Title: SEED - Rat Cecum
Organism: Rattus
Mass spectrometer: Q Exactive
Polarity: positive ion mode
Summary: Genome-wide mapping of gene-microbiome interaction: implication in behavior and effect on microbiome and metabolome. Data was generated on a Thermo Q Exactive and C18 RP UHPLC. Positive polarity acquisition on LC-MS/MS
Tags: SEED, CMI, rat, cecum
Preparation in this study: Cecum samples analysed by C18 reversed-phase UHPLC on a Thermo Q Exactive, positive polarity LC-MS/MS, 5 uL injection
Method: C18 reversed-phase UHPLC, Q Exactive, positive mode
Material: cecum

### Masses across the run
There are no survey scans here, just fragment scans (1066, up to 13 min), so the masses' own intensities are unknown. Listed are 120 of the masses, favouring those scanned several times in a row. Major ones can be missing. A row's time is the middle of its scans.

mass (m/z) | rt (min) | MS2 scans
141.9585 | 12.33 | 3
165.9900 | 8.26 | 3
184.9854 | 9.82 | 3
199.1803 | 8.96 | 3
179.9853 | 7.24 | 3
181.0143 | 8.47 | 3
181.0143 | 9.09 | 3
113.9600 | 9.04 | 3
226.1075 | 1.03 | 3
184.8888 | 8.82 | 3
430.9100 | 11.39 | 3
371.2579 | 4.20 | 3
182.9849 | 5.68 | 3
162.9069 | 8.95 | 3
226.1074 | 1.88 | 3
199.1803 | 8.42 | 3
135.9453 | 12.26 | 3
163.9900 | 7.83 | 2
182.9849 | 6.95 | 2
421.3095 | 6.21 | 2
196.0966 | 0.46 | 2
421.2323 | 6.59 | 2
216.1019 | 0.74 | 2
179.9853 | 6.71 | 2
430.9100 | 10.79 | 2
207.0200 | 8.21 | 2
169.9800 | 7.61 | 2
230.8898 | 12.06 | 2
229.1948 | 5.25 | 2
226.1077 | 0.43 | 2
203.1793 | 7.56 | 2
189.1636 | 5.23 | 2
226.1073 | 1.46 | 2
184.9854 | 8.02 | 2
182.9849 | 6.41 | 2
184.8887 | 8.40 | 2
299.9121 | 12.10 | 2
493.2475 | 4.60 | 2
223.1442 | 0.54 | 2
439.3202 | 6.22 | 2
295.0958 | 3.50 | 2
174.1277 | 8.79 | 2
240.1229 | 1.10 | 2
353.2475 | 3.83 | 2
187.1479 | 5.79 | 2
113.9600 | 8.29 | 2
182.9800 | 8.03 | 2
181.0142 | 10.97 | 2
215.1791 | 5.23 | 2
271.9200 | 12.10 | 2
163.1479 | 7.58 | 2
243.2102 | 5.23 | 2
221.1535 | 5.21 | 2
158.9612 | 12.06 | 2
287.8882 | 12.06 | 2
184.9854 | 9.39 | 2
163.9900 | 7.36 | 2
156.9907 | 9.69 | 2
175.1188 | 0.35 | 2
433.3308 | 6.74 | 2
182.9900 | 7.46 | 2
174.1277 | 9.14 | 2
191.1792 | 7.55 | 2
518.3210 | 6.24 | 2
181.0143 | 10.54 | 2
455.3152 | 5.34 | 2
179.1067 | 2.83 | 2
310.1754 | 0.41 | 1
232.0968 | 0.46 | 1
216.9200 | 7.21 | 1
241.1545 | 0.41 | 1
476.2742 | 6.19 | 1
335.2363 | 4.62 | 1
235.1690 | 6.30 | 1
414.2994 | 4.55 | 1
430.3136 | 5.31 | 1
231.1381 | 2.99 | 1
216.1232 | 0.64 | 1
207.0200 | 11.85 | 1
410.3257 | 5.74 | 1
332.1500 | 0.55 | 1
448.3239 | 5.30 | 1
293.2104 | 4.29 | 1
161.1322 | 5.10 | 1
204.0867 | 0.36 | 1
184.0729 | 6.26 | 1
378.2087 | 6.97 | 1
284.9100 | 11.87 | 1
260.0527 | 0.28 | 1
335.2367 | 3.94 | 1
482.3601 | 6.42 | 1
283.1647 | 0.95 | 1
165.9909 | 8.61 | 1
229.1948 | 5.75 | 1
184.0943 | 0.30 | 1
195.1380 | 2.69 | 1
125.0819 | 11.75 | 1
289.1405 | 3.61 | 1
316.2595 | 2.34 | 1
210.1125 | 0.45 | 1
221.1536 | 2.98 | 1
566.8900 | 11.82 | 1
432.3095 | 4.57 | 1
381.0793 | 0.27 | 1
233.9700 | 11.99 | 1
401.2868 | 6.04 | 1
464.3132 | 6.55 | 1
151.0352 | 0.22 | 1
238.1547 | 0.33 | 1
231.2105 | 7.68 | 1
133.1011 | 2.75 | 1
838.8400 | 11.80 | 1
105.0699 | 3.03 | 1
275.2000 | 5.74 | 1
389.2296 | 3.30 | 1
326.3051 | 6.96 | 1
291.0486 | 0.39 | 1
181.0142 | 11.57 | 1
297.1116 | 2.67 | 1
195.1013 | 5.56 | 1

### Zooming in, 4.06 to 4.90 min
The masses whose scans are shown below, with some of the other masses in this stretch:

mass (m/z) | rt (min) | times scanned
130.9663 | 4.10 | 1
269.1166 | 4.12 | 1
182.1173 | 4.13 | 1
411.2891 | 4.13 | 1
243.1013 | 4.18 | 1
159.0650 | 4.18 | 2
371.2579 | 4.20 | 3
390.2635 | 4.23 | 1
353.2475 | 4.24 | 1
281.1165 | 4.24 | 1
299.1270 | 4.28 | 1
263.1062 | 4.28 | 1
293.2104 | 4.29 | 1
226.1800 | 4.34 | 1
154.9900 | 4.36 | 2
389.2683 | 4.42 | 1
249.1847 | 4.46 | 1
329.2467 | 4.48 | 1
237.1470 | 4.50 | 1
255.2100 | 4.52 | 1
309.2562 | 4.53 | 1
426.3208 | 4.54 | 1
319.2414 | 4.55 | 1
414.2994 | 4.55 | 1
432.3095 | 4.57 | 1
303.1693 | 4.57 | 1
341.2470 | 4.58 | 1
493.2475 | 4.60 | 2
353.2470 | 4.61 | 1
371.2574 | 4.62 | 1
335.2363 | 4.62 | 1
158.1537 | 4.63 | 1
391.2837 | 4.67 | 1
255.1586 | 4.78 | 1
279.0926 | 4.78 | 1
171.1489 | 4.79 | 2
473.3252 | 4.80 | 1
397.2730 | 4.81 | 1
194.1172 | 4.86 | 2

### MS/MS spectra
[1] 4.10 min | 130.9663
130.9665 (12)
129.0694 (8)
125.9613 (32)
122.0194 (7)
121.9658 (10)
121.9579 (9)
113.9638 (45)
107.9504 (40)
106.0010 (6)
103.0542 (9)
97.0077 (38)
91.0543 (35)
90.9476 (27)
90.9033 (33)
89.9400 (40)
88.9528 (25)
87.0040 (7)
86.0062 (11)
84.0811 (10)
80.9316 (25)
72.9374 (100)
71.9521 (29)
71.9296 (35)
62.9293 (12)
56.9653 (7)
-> Reads as inorganic or metal-containing ion. (p = 0.80)

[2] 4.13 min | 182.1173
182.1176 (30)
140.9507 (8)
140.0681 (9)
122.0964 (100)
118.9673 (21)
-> C10H16NO2+; most likely C10H15NO2 as [M+H]+. No structure assigned. (p = 0.87).
Peaks:
  m/z 122.0964 C8H12N+ (C2H4O2 lost)
  m/z 182.1176 C10H16NO2+ precursor

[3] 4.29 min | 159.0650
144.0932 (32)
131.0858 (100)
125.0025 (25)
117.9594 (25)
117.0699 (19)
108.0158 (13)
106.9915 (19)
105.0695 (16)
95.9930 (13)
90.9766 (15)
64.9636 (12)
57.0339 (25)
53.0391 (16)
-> Tentative composition C7H11O4+. This scan alone may not settle the call.

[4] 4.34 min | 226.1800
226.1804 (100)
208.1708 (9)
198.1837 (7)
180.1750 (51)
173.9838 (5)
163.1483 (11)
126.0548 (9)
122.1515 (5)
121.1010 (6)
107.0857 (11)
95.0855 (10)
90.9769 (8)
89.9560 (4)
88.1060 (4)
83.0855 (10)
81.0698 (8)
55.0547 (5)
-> The ion is C13H24NO2+. This scan alone may not settle the call. (p = 0.98).
Peaks:
  m/z 55.0547 C4H7+
  m/z 81.0698 C6H9+
  m/z 83.0855 C6H11+
  m/z 95.0855 C7H11+
  m/z 107.0857 C8H11+
  m/z 121.1010 C9H13+
  m/z 126.0548 C6H8NO2+
  m/z 163.1483 C12H19+ (CH5NO2 lost)
  m/z 180.1750 C12H22N+ (CH2O2 lost)
  m/z 226.1804 C13H24NO2+ precursor

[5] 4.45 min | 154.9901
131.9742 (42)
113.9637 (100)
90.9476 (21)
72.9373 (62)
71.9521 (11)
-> Reads as inorganic or metal-containing ion. (p = 0.80)

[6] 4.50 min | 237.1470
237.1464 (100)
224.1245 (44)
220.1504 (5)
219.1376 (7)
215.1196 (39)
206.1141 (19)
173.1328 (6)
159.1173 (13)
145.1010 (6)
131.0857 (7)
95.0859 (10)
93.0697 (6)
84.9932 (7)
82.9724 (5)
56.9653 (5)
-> Losses from the precursor: H2O to 219.1376. Fragments with one fitting formula: 173.1328 C13H17+, 159.1173 C12H15+, 145.1010 C11H13+, 131.0857 C10H11+, 95.0859 C7H11+, 93.0697 C7H9+. No confident formula. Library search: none.

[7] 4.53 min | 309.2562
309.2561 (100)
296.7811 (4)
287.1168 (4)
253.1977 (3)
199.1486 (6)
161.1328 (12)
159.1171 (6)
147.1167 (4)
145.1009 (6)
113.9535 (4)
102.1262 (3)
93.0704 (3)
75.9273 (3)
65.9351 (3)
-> Tentative composition C23H33+. Another ion of the same compound would help confirm this. (p = 0.62).
Peaks:
  m/z 93.0704 C7H9+
  m/z 145.1009 C11H13+
  m/z 147.1167 C11H15+
  m/z 159.1171 C12H15+
  m/z 161.1328 C12H17+
  m/z 199.1486 C15H19+
  m/z 309.2561 C23H33+ precursor

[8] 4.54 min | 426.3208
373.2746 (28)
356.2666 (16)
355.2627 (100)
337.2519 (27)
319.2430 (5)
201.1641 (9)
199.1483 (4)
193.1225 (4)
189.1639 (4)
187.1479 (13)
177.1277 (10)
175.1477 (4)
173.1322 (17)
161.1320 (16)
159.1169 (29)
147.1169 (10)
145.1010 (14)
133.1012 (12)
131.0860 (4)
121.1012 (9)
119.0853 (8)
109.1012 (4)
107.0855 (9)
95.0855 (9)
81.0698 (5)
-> [M+NH4]+ of C24H40O5, probably Muricholic acid, CC(CCC(=O)O)C1CCC2C3C(O)C(O)C4CC(O)CCC4(C)C3CCC12C. (p = 0.72).
Candidates for C24H40O5 [M+NH4]+, with the chance of each:
  0.72 Muricholic acid, CC(CCC(=O)O)C1CCC2C3C(O)C(O)C4CC(O)CCC4(C)C3CCC12C
  0.05 CC(CCC(=O)O)C1CCC2C3C(O)CC4CC(O)CCC4(C)C3C(O)CC12C
  0.23 none of these
Peaks:
  m/z 81.0698 C6H9+
  m/z 95.0855 C7H11+
  m/z 107.0855 C8H11+
  m/z 109.1012 C8H13+
  m/z 119.0853 C9H11+
  m/z 121.1012 C9H13+
  m/z 131.0860 C10H11+
  m/z 133.1012 C10H13+
  m/z 145.1010 C11H13+
  m/z 147.1169 C11H15+
  m/z 159.1169 C12H15+
  m/z 161.1320 C12H17+
  m/z 173.1322 C13H17+
  m/z 175.1477 C13H19+
  m/z 177.1277 C12H17O+
  m/z 187.1479 C14H19+
  m/z 189.1639 C14H21+
  m/z 193.1225 C12H17O2+
  m/z 199.1483 C15H19+
  m/z 201.1641 C15H21+
  m/z 337.2519 C24H33O+
  m/z 355.2627 C24H35O2+
  m/z 373.2746 C24H37O3+ (2 H2O + NH3 lost)

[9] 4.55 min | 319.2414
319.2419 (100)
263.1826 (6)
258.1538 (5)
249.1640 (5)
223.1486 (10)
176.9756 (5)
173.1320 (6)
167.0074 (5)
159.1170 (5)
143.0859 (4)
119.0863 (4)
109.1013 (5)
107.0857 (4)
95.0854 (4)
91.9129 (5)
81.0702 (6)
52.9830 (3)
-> Tentative composition C24H31+. This scan alone may not settle the call. (p = 0.71).
Peaks:
  m/z 81.0702 C6H9+
  m/z 95.0854 C7H11+
  m/z 107.0857 C8H11+
  m/z 109.1013 C8H13+
  m/z 119.0863 C9H11+
  m/z 143.0859 C11H11+
  m/z 159.1170 C12H15+
  m/z 173.1320 C13H17+
  m/z 223.1486 C17H19+ (C7H12 lost)
  m/z 249.1640 C19H21+ (C5H10 lost)
  m/z 319.2419 C24H31+ precursor

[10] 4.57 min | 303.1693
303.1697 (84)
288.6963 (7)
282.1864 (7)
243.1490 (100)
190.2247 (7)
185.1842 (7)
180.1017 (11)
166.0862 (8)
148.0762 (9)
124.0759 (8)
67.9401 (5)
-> C17H23N2O3+; most likely C17H22N2O3 as [M+H]+. No structure assigned. This scan alone may not settle the call. (p = 0.78).
Candidates for C17H22N2O3 [M+H]+, with the chance of each:
  0.15 CCC1=C(C)C(=O)NC1=Cc1[nH]c(C)c(CCC(=O)O)c1C
  0.03 CCC1=C(CC)C(=Cc2[nH]cc(CCC(=O)O)c2C)NC1=O
  0.82 none of these
Peaks:
  m/z 124.0759 C7H10NO+
  m/z 148.0762 C9H10NO+
  m/z 166.0862 C9H12NO2+
  m/z 180.1017 C10H14NO2+
  m/z 243.1490 C15H19N2O+ (C2H4O2 lost)
  m/z 303.1697 C17H23N2O3+ precursor

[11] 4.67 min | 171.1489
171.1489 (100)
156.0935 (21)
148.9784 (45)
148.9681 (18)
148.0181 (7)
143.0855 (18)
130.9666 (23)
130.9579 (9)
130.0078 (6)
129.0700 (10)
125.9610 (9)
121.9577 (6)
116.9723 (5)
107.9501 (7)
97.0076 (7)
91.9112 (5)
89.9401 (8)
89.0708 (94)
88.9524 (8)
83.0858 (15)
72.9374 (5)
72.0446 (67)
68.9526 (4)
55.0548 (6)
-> C9H19N2O+; most likely C9H18N2O as [M+H]+. No structure assigned. (p = 0.89).
Candidates for C9H18N2O [M+H]+, with the chance of each:
  0.50 3-Cyclohexyl-1,1-dimethylurea, CN(C)C(=O)NC1CCCCC1
  0.50 none of these
Peaks:
  m/z 55.0548 C4H7+
  m/z 72.0446 C3H6NO+ (C6H13N lost)
  m/z 83.0858 C6H11+ (C3H8N2O lost)
  m/z 89.0708 C3H9N2O+ (C6H10 lost)
  m/z 171.1489 C9H19N2O+ precursor

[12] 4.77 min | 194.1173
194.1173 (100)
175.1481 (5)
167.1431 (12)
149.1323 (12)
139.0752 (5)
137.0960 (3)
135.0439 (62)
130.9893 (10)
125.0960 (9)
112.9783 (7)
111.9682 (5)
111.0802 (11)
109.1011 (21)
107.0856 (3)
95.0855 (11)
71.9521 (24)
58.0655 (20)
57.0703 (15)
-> C11H16NO2+; most likely C11H16NO2 as [M]+. No structure assigned. (p = 0.80).
Candidates for C11H16NO2 [M]+, with the chance of each:
  0.46 (4-carboxyphenyl)methyl-trimethylazanium, C[N+](C)(C)Cc1ccc(C(=O)O)cc1
  0.54 none of these
Peaks:
  m/z 57.0703 C4H9+
  m/z 58.0655 C3H8N+
  m/z 95.0855 C7H11+ (C4H5NO2 lost)
  m/z 107.0856 C8H11+ (C3H5NO2 lost)
  m/z 109.1011 C8H13+ (C3H3NO2 lost)
  m/z 111.0802 C7H11O+ (C4H5NO lost)
  m/z 125.0960 C8H13O+ (C3H3NO lost)
  m/z 135.0439 C8H7O2+ (C3H9N lost)
  m/z 137.0960 C9H13O+ (C2H3NO lost)
  m/z 139.0752 C8H11O2+ (C3H5N lost)
  m/z 194.1173 C11H16NO2+ precursor

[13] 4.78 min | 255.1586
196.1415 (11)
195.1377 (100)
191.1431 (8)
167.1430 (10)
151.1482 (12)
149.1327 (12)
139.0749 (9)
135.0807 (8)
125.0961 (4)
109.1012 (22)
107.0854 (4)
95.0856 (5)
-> C14H23O4+; most likely C14H22O4 as [M+H]+. No structure assigned. (p = 0.90).
Peaks:
  m/z 95.0856 C7H11+
  m/z 107.0854 C8H11+
  m/z 109.1012 C8H13+
  m/z 125.0961 C8H13O+
  m/z 135.0807 C9H11O+
  m/z 139.0749 C8H11O2+
  m/z 149.1327 C11H17+
  m/z 151.1482 C11H19+
  m/z 167.1430 C11H19O+ (C3H4O3 lost)
  m/z 191.1431 C13H19O+ (CH2O2 + H2O lost)
  m/z 195.1377 C12H19O2+ (C2H4O2 lost)

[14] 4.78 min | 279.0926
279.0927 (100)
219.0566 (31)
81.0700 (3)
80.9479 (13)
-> Tentative composition C18H16OP+. This scan alone may not settle the call.

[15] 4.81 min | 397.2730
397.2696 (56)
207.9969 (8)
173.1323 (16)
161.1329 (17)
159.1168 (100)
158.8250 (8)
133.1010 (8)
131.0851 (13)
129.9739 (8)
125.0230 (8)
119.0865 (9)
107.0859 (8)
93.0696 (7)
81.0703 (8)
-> Formula candidates: C26H37O3+ 0.87. Under C26H37O3+: peaks explained: 173.1323 C13H17+, 161.1329 C12H17+, 159.1168 C12H15+, 133.1010 C10H13+, 131.0851 C10H11+, 125.0230 C6H5O3+, 107.0859 C8H11+, 93.0696 C7H9+, 81.0703 C6H9+. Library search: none.

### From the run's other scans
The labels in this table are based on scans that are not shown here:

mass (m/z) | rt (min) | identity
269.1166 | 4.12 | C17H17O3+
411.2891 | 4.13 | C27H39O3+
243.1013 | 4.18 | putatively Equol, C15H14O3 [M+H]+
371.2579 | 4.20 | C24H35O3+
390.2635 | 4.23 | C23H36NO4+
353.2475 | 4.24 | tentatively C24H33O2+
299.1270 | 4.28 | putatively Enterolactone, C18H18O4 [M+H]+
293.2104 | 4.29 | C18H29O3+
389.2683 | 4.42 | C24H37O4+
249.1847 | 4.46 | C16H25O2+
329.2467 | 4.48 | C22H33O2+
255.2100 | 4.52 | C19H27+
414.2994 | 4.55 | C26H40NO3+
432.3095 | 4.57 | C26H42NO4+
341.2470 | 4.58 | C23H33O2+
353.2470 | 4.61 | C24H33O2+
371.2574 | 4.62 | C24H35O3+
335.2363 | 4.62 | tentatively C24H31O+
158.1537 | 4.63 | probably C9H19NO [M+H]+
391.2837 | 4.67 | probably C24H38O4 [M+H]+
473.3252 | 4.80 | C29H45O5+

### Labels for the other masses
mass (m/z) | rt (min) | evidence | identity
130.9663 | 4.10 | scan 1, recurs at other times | probably an inorganic or metal-containing ion (perhaps background, or a peak's tail)
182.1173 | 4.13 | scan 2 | probably C10H15NO2 [M+H]+
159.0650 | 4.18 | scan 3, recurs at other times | tentatively C7H11O4+ (perhaps background, or a peak's tail)
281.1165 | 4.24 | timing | probably [M+H-H2O]+ of the molecule that gives 299.1270 (putatively Enterolactone)
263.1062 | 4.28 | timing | probably [M+H-2H2O]+ of the molecule that gives 299.1270 (putatively Enterolactone)
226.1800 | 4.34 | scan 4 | probably C13H24NO2+
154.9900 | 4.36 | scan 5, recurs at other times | probably an inorganic or metal-containing ion (perhaps background, or a peak's tail)
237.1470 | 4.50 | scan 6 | unlabelled
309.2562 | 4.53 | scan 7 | tentatively C23H33+
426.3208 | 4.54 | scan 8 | likely Muricholic acid, C24H40O5 [M+NH4]+
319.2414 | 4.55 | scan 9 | tentatively C24H31+
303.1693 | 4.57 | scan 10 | probably C17H22N2O3 [M+H]+
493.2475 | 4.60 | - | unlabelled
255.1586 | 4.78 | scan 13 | probably C14H22O4 [M+H]+
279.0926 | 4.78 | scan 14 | tentatively C18H16OP+
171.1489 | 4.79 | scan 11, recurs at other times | probably C9H18N2O [M+H]+ (perhaps background, or a peak's tail)
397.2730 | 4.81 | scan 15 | unlabelled
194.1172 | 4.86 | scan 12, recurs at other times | probably C11H16NO2 [M]+ (perhaps background, or a peak's tail)

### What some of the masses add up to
- At 4.28 min, 3 masses probably come from one molecule, putatively Enterolactone (C18H18O4): 299.1270 [M+H]+, 281.1165 [M+H-H2O]+ and 263.1062 [M+H-2H2O]+.